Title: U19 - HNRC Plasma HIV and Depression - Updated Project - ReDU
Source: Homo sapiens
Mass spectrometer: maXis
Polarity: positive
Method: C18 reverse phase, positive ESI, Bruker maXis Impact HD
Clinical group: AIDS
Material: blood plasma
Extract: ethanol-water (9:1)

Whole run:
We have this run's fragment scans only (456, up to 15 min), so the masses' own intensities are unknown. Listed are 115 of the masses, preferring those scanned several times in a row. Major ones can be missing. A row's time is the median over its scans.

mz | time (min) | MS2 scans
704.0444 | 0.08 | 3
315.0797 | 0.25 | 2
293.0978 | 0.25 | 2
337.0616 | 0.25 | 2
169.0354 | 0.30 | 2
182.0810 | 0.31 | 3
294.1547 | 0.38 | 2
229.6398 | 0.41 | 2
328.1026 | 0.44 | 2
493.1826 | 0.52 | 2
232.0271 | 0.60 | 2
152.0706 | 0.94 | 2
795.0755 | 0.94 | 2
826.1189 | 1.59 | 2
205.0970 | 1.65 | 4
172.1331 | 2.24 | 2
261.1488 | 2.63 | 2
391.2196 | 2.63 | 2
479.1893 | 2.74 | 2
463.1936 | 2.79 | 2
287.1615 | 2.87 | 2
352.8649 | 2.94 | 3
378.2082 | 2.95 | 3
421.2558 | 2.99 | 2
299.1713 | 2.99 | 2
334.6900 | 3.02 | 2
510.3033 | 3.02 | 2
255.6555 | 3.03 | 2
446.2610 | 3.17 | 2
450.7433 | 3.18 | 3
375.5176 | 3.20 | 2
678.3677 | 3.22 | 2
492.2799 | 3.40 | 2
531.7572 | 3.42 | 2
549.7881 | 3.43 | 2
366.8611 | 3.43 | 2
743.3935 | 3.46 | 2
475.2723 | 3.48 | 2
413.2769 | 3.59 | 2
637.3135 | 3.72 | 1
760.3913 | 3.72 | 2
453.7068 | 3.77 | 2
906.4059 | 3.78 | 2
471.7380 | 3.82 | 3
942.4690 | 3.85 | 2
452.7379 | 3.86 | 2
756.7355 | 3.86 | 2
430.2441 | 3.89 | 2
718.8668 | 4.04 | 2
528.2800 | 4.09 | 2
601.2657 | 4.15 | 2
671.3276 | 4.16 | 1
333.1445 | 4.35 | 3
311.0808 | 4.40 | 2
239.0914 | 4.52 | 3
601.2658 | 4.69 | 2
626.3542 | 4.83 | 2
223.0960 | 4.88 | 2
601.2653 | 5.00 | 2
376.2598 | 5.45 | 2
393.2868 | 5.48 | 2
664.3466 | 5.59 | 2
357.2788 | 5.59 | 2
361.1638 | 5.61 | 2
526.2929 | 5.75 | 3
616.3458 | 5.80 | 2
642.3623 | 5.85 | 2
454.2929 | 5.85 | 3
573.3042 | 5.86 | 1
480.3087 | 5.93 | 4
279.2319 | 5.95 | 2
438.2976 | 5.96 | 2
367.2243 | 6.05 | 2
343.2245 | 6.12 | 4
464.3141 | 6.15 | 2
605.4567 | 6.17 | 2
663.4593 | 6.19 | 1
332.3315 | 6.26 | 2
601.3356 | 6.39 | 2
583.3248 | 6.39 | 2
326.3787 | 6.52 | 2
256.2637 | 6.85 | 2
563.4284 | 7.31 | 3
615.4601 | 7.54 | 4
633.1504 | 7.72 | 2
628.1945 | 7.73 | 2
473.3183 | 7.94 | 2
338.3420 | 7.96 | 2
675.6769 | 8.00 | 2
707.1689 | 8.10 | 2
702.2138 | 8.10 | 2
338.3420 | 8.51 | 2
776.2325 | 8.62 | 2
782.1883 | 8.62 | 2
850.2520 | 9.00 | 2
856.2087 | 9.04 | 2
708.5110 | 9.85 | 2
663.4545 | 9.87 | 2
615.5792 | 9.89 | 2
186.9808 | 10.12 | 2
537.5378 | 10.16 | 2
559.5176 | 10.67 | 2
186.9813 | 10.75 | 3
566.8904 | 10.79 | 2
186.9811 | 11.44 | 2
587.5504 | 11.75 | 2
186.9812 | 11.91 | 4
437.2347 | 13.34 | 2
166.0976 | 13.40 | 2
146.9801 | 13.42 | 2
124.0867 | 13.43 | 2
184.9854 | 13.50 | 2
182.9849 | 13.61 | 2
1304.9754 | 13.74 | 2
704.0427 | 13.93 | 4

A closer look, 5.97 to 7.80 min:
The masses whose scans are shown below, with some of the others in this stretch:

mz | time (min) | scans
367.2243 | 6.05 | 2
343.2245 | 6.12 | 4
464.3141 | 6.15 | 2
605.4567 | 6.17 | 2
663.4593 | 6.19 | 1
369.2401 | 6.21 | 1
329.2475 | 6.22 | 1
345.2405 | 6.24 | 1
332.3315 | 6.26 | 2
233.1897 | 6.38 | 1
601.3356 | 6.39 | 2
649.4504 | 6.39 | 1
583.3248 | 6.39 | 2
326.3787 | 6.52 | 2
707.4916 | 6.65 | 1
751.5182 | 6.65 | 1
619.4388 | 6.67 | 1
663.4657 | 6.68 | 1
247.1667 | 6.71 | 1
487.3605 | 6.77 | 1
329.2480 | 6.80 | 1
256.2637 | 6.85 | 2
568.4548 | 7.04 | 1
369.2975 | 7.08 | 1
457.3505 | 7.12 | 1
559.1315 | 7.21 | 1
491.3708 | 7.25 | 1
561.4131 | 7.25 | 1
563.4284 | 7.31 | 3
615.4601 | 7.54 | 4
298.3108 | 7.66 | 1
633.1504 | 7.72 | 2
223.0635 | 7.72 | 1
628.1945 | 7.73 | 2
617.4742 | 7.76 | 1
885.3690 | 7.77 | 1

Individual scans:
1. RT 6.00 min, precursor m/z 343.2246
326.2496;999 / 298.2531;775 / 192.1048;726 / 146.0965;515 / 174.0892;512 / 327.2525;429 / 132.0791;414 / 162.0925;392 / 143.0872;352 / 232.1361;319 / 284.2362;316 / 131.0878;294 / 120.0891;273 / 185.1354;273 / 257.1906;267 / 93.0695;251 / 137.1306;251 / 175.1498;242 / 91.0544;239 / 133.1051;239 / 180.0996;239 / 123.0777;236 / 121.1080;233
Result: Fragments with one fitting formula: 93.0695 C7H9+, 91.0544 C7H7+.

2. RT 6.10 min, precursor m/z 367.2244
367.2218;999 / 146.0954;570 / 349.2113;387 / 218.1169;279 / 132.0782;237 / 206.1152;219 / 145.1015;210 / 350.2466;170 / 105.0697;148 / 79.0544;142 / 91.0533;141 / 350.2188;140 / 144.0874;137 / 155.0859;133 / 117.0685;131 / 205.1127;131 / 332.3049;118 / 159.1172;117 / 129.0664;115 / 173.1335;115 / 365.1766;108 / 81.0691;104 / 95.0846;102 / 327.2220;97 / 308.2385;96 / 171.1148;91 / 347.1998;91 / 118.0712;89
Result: Fragments with one fitting formula: 159.1172 C12H15+, 155.0859 C12H11+, 145.1015 C11H13+, 105.0697 C8H9+, 81.0691 C6H9+, 79.0544 C6H7+.

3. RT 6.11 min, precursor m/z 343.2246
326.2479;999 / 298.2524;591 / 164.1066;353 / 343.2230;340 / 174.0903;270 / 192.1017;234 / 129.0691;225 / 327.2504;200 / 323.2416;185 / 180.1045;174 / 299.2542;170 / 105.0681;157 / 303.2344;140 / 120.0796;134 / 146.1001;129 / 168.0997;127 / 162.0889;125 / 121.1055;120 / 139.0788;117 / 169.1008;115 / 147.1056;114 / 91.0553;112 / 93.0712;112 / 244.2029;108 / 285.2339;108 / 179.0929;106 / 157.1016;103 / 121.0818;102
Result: Fragments with one fitting formula: 169.1008 C13H13+, 164.1066 C10H14NO+, 129.0691 C10H9+.

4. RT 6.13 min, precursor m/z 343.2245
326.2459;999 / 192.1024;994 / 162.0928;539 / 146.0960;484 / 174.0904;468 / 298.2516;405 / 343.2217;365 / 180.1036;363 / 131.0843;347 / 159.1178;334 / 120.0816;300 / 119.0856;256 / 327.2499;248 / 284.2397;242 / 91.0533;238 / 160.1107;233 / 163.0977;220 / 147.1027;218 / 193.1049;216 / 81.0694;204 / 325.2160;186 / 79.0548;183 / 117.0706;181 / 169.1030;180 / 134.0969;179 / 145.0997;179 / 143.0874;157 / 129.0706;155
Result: Fragments with one fitting formula: 134.0969 C9H12N+, 119.0856 C9H11+, 81.0694 C6H9+, 79.0548 C6H7+.

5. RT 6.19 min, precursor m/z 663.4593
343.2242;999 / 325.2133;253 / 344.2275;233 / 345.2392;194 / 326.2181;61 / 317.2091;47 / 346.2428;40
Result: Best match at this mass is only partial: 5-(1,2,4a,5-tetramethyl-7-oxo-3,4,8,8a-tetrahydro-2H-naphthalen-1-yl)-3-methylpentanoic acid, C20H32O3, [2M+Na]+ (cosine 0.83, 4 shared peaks).

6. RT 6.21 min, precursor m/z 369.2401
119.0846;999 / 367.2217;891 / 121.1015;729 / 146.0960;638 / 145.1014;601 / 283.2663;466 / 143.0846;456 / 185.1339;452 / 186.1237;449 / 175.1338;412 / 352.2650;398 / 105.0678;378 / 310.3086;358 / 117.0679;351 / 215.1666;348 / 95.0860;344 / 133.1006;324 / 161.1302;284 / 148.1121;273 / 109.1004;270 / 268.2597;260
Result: Best ion formula, uncertain: C22H34NaO3+.

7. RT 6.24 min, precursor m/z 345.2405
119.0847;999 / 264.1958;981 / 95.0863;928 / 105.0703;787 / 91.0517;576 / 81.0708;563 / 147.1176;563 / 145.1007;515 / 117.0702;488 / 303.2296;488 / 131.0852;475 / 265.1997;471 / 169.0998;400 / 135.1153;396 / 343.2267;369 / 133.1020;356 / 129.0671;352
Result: Best ion formula, uncertain: C20H34NaO3+. Estimated probability 0.76.
Fragment ions:
81.0708 C6H9+
95.0863 C7H11+
105.0703 C8H9+
117.0702 C9H9+
119.0847 C9H11+
131.0852 C10H11+
145.1007 C11H13+
147.1176 C11H15+
303.2296 C18H32NaO2+ (C2H2O lost)

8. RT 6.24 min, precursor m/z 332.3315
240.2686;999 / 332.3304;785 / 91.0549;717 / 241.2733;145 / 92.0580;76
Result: [M]+ of C23H42N; a weak lead is Benzyl-dimethyl-tetradecylammonium, CCCCCCCCCCCCCC[N+](C)(C)Cc1ccccc1 or something close to it. The call may need more than this one scan. Estimated probability 0.62.
Fragment ions:
91.0549 C7H7+
240.2686 C16H34N+ (C7H8 lost)
332.3304 C23H42N+ precursor

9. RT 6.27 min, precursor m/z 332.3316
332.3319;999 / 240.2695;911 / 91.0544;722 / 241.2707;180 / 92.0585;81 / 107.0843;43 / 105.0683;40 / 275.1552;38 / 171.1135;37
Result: Best ion formula, uncertain: C23H42N+. The call may need more than this one scan.

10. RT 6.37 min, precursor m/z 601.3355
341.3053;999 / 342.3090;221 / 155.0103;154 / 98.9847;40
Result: Probably LPI 18:0, C27H53O12P, as [M+H]+. Estimated probability 0.78.
Fragment ions:
98.9847 H4O4P+
155.0103 C3H8O5P+
341.3053 C21H41O3+

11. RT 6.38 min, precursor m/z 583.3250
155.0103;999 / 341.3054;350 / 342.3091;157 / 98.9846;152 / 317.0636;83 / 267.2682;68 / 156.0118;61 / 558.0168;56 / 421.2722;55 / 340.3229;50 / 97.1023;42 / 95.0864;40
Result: Appears at about the same time as scan 10, and the two masses fit one molecule, C27H53O12P, as [M+H]+ there and [M+H-H2O]+ here. Probably LPI 18:0, C27H53O12P, as [M+H-H2O]+. Estimated probability 0.76.
Fragment ions:
98.9846 H4O4P+
155.0103 C3H8O5P+
267.2682 C18H35O+
317.0636 C9H18O10P+
341.3054 C21H41O3+
421.2722 C21H42O6P+

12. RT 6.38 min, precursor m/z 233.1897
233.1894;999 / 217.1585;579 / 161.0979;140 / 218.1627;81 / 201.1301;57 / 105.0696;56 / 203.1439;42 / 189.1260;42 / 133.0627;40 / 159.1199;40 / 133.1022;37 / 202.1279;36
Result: Best ion formula, uncertain: C16H25O+. The call may need more than this one scan. Estimated probability 0.81.
Fragment ions:
105.0696 C8H9+
217.1585 C15H21O+ (CH4 lost)
233.1894 C16H25O+ precursor

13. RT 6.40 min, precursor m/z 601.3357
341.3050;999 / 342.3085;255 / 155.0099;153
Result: Probably LPI 18:0, C27H53O12P, as [M+H]+. Estimated probability 0.78.
Fragment ions:
155.0099 C3H8O5P+
341.3050 C21H41O3+

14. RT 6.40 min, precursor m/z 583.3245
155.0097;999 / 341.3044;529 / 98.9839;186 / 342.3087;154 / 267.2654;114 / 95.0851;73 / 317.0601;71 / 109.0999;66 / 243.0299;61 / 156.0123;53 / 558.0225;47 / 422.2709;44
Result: Comes out with scan 10, and together they fit one molecule, C27H53O12P, as [M+H]+ there and [M+H-H2O]+ here. Probably LPI 18:0, C27H53O12P, as [M+H-H2O]+. Estimated probability 0.76.
Fragment ions:
95.0851 C7H11+
98.9839 H4O4P+
155.0097 C3H8O5P+
341.3044 C21H41O3+

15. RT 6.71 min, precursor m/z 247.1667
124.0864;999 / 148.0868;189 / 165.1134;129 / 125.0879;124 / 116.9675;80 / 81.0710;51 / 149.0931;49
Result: Best ion formula, uncertain: C12H19N6+. Estimated probability 0.74.
Fragment ions:
124.0864 C6H10N3+
148.0868 C8H10N3+ (C4H9N3 lost)
165.1134 C8H13N4+ (C4H6N2 lost)

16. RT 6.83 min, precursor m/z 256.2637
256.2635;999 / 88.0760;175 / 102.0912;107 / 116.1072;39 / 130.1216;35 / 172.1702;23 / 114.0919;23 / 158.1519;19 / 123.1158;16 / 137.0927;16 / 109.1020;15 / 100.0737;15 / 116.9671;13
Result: Likely Palmitamide, CCCCCCCCCCCCCCCC(N)=O or a close isomer (C16H33NO, [M+H]+). Estimated probability 0.72. Likely class: Fatty Acyls.
Candidates for C16H33NO [M+H]+, with the chance of each:
Palmitamide, CCCCCCCCCCCCCCCC(N)=O, p=37%
none of these, p=63%
Fragment ions:
88.0760 C4H10NO+
102.0912 C5H12NO+
109.1020 C8H13+
114.0919 C6H12NO+
116.1072 C6H14NO+
123.1158 C9H15+
130.1216 C7H16NO+
172.1702 C10H22NO+ (C6H12 lost)
256.2635 C16H34NO+ precursor

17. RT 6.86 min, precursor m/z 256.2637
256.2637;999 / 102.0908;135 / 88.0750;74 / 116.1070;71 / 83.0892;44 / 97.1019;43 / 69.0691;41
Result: Likely Palmitamide, CCCCCCCCCCCCCCCC(N)=O or a close isomer (C16H33NO, [M+H]+). Estimated probability 0.72.
Candidates for C16H33NO [M+H]+, with the chance of each:
Palmitamide, CCCCCCCCCCCCCCCC(N)=O, p=38%
none of these, p=62%
Fragment ions:
69.0691 C5H9+
88.0750 C4H10NO+
97.1019 C7H13+
102.0908 C5H12NO+
116.1070 C6H14NO+
256.2637 C16H34NO+ precursor

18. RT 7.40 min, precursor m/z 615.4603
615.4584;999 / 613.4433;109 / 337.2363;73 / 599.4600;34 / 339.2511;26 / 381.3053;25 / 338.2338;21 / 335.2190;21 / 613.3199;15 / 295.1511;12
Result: C36H64NaO6+; most likely C36H64O6 as [M+Na]+. No structure assigned.

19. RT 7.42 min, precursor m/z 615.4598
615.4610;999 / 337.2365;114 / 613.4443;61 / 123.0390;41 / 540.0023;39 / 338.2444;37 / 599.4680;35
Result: Best ion formula, uncertain: C36H64NaO6+. A better scan would help confirm this.

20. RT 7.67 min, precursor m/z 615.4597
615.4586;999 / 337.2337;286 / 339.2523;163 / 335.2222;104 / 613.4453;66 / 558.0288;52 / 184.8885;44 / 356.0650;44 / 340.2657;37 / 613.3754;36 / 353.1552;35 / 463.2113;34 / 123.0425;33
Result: Best ion formula, uncertain: C36H64NaO6+. Estimated probability 0.73.
Fragment ions:
123.0425 C5H8NaO2+
335.2222 C20H31O4+
337.2337 C18H34NaO4+
339.2523 C20H35O4+
615.4586 C36H64NaO6+ precursor

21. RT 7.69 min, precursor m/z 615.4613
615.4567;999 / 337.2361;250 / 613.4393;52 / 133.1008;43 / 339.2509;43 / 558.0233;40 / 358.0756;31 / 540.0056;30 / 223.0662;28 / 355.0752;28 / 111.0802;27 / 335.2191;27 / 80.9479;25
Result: Best ion formula, uncertain: C36H64NaO6+. A better scan would help confirm this. Estimated probability 0.72.
Fragment ions:
111.0802 C7H11O+
133.1008 C10H13+
335.2191 C18H32NaO4+
337.2361 C20H33O4+
339.2509 C18H36NaO4+
615.4567 C36H64NaO6+ precursor

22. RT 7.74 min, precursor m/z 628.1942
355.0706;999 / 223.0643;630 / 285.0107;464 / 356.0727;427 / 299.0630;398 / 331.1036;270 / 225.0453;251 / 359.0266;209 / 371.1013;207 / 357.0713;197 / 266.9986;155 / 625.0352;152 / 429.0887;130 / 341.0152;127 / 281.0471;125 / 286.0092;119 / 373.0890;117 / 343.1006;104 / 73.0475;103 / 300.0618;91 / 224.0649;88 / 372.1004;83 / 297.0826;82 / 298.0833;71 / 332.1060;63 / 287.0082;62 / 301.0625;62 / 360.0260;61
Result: Reads as siloxane background ion. Estimated probability 0.95.

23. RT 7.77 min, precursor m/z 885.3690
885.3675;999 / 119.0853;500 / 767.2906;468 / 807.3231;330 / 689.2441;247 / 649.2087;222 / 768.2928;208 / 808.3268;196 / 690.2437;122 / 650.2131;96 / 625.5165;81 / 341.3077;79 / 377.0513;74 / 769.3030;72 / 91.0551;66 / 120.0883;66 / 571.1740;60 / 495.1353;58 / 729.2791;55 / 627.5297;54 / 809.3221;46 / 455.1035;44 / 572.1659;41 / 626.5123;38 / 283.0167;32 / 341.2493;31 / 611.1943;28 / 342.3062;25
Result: Tentatively CC(C)(c1ccccc1)c1ccc(OP2(=O)OCC3(CO2)COP(=O)(Oc2ccc(C(C)(C)c4ccccc4)cc2C(C)(C)c2ccccc2)OC3)c(C(C)(C)c2ccccc2)c1 (C53H58O8P2, [M+H]+). Estimated probability 0.53.
Candidates for C53H58O8P2 [M+H]+, with the chance of each:
CC(C)(c1ccccc1)c1ccc(OP2(=O)OCC3(CO2)COP(=O)(Oc2ccc(C(C)(C)c4ccccc4)cc2C(C)(C)c2ccccc2)OC3)c(C(C)(C)c2ccccc2)c1, p=53%
none of these, p=47%
Fragment ions:
91.0551 C7H7+
119.0853 C9H11+
455.1035 C27H20O5P+
611.1943 C32H37O8P2+
649.2087 C35H39O8P2+
690.2437 C45H40O3P2+•
769.3030 C44H51O8P2+
807.3231 C47H53O8P2+ (C6H6 lost)
808.3268 C47H54O8P2+•
885.3675 C53H59O8P2+ precursor

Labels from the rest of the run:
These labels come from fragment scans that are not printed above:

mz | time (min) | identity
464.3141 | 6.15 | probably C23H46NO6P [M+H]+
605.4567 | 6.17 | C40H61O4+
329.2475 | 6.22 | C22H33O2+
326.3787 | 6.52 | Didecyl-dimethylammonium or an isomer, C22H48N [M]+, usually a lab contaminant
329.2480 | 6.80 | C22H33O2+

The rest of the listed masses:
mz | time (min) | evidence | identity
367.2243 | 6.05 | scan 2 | unknown
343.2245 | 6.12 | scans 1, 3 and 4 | unknown
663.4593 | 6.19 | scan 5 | unknown
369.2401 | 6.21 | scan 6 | tentatively C22H34NaO3+
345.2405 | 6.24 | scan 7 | tentatively C20H34NaO3+
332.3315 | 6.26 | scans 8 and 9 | tentatively Benzyl-dimethyl-tetradecylammonium or an isomer, C23H42N [M]+, usually a lab contaminant
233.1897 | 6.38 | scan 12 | tentatively C16H25O+
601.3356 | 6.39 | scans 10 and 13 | likely LPI 18:0, C27H53O12P [M+H]+
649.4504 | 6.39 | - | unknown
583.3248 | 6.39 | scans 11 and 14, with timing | probably [M+H-H2O]+ of the molecule that gives 601.3356 (likely LPI 18:0)
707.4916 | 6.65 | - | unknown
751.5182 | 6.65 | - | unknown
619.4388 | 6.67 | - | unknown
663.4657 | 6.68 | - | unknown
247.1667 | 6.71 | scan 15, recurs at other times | tentatively C12H19N6+ (perhaps background, or a peak's tail)
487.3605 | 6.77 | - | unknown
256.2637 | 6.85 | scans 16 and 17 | likely Palmitamide or an isomer, C16H33NO [M+H]+, usually a lab contaminant
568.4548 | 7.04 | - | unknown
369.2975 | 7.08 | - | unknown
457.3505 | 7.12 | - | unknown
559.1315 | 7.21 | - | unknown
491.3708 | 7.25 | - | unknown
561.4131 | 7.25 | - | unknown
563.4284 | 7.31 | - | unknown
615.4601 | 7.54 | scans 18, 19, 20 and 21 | probably C36H64O6 [M+Na]+
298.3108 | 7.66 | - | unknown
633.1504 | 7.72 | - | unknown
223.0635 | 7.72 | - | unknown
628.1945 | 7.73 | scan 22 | probably a siloxane background ion
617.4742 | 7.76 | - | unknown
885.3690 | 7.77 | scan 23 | tentatively CC(C)(c1ccccc1)c1ccc(OP2(=O)OCC3(CO2)COP(=O)(Oc2ccc(C(C)(C)c4ccccc4)cc2C(C)(C)c2ccccc2)OC3)c(C(C)(C)c2ccccc2)c1, C53H58O8P2 [M+H]+, usually a lab contaminant

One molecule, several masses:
- At 6.39 min, 2 masses probably come from one molecule, likely LPI 18:0 (C27H53O12P): 601.3356 [M+H]+ and 583.3248 [M+H-H2O]+.